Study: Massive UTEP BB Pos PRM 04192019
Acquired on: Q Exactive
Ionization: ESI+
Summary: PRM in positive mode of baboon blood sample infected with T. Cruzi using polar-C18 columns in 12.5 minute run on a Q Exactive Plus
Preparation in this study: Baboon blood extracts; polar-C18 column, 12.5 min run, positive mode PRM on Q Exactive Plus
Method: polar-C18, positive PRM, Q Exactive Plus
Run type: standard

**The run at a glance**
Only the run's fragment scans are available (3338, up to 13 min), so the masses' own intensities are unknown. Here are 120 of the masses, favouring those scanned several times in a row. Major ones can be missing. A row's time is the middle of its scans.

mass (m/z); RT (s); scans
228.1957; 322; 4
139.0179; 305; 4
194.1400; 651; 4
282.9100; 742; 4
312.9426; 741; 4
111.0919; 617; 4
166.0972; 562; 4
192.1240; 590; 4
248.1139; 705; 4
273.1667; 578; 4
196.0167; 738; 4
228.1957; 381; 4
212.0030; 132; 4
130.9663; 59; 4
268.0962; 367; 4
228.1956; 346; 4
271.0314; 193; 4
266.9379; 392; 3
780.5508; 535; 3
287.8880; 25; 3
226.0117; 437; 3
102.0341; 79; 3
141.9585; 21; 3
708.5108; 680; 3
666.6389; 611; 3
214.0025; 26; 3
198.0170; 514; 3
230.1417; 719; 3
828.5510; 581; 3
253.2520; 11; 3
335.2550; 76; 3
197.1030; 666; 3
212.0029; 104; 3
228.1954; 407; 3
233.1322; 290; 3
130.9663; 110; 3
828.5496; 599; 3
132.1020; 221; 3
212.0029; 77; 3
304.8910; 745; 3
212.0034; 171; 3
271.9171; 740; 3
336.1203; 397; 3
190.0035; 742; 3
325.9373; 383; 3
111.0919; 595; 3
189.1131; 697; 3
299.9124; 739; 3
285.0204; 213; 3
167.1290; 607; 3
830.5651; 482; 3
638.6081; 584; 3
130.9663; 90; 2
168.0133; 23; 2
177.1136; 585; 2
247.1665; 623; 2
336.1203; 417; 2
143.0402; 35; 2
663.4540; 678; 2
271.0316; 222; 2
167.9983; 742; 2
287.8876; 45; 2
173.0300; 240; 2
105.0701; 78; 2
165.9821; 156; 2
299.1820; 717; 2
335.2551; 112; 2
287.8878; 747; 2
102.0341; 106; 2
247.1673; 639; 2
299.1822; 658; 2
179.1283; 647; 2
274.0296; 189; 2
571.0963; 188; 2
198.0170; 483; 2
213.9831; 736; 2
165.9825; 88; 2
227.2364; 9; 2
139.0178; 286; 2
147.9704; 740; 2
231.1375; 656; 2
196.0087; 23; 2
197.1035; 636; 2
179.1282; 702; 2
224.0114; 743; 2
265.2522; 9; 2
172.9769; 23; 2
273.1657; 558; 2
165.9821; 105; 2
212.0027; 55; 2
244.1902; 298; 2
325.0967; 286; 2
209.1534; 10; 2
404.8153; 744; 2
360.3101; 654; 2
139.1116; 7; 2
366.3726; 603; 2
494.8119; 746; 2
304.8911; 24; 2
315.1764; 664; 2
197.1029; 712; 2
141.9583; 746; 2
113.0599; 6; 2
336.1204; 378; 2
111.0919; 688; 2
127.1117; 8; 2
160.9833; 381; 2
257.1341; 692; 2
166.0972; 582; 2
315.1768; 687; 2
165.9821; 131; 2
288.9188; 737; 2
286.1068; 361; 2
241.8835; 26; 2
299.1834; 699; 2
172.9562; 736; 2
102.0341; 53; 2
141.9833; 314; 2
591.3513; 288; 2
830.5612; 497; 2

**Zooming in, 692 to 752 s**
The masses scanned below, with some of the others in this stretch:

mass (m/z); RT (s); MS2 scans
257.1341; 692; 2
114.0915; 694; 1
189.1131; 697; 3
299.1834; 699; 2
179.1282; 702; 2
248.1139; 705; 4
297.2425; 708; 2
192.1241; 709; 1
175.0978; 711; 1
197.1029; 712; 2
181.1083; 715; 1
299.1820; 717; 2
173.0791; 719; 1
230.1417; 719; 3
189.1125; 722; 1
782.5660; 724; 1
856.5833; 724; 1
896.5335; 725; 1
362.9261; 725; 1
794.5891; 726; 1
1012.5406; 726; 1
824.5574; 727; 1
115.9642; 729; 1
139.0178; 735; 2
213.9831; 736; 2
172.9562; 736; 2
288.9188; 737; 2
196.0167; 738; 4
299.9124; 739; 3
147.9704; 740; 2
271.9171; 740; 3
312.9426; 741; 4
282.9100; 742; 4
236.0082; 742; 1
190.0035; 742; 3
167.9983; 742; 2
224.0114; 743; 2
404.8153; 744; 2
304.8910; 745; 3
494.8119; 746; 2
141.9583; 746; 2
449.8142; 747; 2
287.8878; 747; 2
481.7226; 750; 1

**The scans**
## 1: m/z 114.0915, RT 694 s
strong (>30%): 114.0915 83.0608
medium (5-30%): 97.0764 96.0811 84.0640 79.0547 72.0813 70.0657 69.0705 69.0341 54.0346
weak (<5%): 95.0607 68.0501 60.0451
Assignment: The ion is C6H12NO+.

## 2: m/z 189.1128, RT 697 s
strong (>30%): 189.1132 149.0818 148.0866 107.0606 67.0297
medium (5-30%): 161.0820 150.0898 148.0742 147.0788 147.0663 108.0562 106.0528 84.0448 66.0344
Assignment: The ion is C10H13N4+. (p = 0.97).
Annotated peaks: 66.0344 C4H4N+ | 67.0297 C3H3N2+ | 106.0528 C6H6N2+• | 107.0606 C6H7N2+ (loss of C4H6N2) | 108.0562 C5H6N3+ (loss of C5H7N) | 147.0663 C7H7N4+ (loss of C3H6) | 147.0788 C8H9N3+• | 148.0742 C7H8N4+• | 148.0866 C8H10N3+ (loss of C2H3N) | 149.0818 C7H9N4+ (loss of C3H4) | 150.0898 C7H10N4+• | 161.0820 C8H9N4+ (loss of C2H4) | 189.1132 C10H13N4+ (precursor)

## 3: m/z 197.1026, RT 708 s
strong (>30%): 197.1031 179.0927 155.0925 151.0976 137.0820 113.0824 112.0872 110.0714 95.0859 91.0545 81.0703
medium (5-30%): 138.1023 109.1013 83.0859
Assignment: Ion C8H13N4O2+, likely [M+H]+ of C8H12N4O2; structure open. (p = 0.85).
Annotated peaks: 81.0703 C6H9+ | 83.0859 C6H11+ | 110.0714 C5H8N3+ (loss of C3H5NO2) | 112.0872 C5H10N3+ (loss of C3H3NO2) | 113.0824 C4H9N4+ (loss of C4H4O2) | 137.0820 C6H9N4+ (loss of C2H4O2) | 138.1023 C7H12N3+ (loss of CHNO2) | 151.0976 C7H11N4+ (loss of CH2O2) | 155.0925 C6H11N4O+ (loss of C2H2O) | 179.0927 C8H11N4O+ (loss of H2O) | 197.1031 C8H13N4O2+ (precursor)

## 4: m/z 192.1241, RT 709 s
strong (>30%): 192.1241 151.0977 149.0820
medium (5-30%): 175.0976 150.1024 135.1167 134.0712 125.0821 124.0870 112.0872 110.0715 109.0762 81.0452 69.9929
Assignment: The ion is C9H14N5+. (p = 0.98).
Annotated peaks: 81.0452 C4H5N2+ | 109.0762 C6H9N2+ (loss of C3H5N3) | 110.0715 C5H8N3+ (loss of C4H6N2) | 112.0872 C5H10N3+ (loss of C4H4N2) | 124.0870 C6H10N3+ (loss of C3H4N2) | 125.0821 C5H9N4+ (loss of C4H5N) | 134.0712 C7H8N3+ (loss of C2H6N2) | 149.0820 C7H9N4+ (loss of C2H5N) | 150.1024 C8H12N3+ (loss of CH2N2) | 151.0977 C7H11N4+ (loss of C2H3N) | 175.0976 C9H11N4+ (loss of NH3) | 192.1241 C9H14N5+ (precursor)

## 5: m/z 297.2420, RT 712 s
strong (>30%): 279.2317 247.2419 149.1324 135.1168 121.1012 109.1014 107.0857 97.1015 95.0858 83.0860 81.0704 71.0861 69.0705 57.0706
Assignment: Precursor loses H2O to 279.2317. By mass alone: 149.1324 C11H17+, 135.1168 C10H15+, 121.1012 C9H13+, 109.1014 C8H13+, 107.0857 C8H11+, 97.1015 C7H13+, 95.0858 C7H11+, 83.0860 C6H11+, 81.0704 C6H9+, 71.0861 C5H11+, 69.0705 C5H9+, 57.0706 C4H9+. No formula scored well. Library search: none.

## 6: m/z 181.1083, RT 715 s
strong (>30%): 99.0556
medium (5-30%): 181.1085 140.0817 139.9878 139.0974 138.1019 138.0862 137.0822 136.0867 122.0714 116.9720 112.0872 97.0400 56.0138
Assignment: Best ion formula, uncertain: C8H13N4O+. (p = 0.69).
Annotated peaks: 56.0138 C2H2NO+ | 97.0400 C4H5N2O+ (loss of C4H8N2) | 99.0556 C4H7N2O+ (loss of C4H6N2) | 112.0872 C5H10N3+ (loss of C3H3NO) | 122.0714 C6H8N3+ (loss of C2H5NO) | 136.0867 C7H10N3+ (loss of CH3NO) | 137.0822 C6H9N4+ (loss of C2H4O) | 138.1019 C7H12N3+ (loss of HNCO) | 139.0974 C6H11N4+ (loss of C2H2O) | 140.0817 C6H10N3O+ (loss of C2H3N) | 181.1085 C8H13N4O+ (precursor)

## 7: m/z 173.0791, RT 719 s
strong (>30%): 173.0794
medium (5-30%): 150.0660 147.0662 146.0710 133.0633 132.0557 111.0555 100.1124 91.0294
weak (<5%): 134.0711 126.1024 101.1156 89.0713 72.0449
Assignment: By mass alone: 134.0711 C7H8N3+, 111.0555 C5H7N2O+, 91.0294 C5H3N2+. No formula scored well. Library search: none.

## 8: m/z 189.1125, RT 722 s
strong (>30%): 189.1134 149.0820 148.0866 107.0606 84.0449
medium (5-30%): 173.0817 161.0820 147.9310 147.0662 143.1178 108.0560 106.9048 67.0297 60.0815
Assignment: Best ion formula, uncertain: C10H13N4+. Possibly formed in the source. (p = 0.69).
Annotated peaks: 67.0297 C3H3N2+ | 107.0606 C6H7N2+ (loss of C4H6N2) | 108.0560 C5H6N3+ (loss of C5H7N) | 147.0662 C7H7N4+ (loss of C3H6) | 148.0866 C8H10N3+ (loss of C2H3N) | 149.0820 C7H9N4+ (loss of C3H4) | 161.0820 C8H9N4+ (loss of C2H4) | 173.0817 C9H9N4+ (loss of CH4) | 189.1134 C10H13N4+ (precursor)

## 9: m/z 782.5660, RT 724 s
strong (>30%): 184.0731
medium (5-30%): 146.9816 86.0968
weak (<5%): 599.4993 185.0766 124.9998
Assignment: The ion is C42H82NNaO8P+. (p = 0.95). Likely class: Glycerophospholipids.
Annotated peaks: 86.0968 C5H12N+ | 146.9816 C2H5NaO4P+

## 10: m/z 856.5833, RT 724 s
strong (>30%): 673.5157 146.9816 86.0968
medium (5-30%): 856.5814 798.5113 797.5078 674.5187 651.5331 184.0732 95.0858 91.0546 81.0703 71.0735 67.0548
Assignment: Ion C48H84NNaO8P+, likely [M+Na]+ of C48H84NO8P; structure open. (p = 0.90). Likely class: Glycerophospholipids.
Annotated peaks: 67.0548 C5H7+ | 81.0703 C6H9+ | 86.0968 C5H12N+ | 91.0546 C7H7+ | 95.0858 C7H11+ | 146.9816 C2H5NaO4P+ | 797.5078 C45H75NaO8P+ (loss of C3H9N) | 856.5814 C48H84NNaO8P+ (precursor)

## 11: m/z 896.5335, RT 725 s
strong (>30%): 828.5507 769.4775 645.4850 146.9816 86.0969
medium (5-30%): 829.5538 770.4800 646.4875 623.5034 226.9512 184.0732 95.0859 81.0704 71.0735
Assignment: By mass alone: 95.0859 C7H11+, 86.0969 C5H12N+, 81.0704 C6H9+. No formula scored well. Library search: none.

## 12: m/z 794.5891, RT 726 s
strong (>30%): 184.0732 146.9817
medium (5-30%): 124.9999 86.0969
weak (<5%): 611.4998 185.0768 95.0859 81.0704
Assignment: A weak lead: PC O-34:1;O3, C42H84NO10P, [M+H]+. (p = 0.66).
Annotated peaks: 86.0969 C5H12N+ | 124.9999 C2H6O4P+ | 184.0732 C5H15NO4P+ | 611.4998 C33H72O7P+

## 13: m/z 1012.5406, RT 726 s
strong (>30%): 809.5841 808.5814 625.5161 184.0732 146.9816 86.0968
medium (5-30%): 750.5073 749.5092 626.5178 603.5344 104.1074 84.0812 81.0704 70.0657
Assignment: By mass alone: 104.1074 C5H14NO+, 86.0968 C5H12N+, 84.0812 C5H10N+, 81.0704 C6H9+, 70.0657 C4H8N+. No formula scored well. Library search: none.

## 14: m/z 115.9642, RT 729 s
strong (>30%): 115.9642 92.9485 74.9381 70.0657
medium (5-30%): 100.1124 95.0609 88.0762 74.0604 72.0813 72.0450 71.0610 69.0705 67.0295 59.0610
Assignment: Reads as nickel adduct ion (NiC2H4NO+). (p = 0.82)

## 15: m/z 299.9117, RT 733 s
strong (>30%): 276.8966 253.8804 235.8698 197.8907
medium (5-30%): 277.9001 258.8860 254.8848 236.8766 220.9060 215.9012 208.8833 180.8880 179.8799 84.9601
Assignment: Reads as inorganic or metal-containing ion. (p = 0.80)

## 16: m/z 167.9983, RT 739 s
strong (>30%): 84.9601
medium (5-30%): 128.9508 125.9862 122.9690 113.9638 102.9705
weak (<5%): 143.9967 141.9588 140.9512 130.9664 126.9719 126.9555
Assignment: Reads as inorganic or metal-containing ion. (p = 0.80)

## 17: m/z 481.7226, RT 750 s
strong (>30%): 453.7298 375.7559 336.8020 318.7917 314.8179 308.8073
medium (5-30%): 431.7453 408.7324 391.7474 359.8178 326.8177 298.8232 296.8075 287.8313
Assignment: Reads as inorganic or metal-containing ion. (p = 0.80)

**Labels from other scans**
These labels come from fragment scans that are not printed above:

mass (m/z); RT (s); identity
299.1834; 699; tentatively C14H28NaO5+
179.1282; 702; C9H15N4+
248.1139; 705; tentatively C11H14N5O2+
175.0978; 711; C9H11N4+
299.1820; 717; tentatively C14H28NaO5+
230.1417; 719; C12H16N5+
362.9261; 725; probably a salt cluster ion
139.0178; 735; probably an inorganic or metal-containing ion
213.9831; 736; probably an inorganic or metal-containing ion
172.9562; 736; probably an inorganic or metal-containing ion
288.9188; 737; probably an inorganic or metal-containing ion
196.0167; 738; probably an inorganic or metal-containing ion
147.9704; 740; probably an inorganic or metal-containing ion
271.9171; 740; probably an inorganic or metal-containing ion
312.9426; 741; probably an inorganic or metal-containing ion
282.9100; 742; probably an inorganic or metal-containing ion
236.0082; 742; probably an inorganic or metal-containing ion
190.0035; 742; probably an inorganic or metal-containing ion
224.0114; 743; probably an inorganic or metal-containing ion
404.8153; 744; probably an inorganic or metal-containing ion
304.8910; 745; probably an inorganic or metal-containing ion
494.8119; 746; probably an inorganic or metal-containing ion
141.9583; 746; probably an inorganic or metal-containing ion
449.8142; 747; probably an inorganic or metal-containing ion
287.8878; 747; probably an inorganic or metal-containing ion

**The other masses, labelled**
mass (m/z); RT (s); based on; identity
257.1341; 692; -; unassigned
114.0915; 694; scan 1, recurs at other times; probably C6H12NO+ (perhaps background, or a peak's tail)
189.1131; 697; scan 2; C10H13N4+
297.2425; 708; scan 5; unassigned
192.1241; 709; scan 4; C9H14N5+
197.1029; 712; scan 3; probably C8H12N4O2 [M+H]+
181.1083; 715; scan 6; tentatively C8H13N4O+
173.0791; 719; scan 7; unassigned
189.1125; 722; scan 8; tentatively C10H13N4+
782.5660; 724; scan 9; C42H82NNaO8P+
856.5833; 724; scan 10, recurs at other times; probably C48H84NO8P [M+Na]+ (perhaps background, or a peak's tail)
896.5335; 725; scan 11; unassigned
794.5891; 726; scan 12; tentatively PC O-34:1;O3, C42H84NO10P [M+H]+
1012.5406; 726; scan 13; unassigned
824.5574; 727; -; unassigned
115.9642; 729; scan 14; probably a nickel adduct ion
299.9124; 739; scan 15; probably an inorganic or metal-containing ion
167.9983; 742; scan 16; probably an inorganic or metal-containing ion
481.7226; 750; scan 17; probably an inorganic or metal-containing ion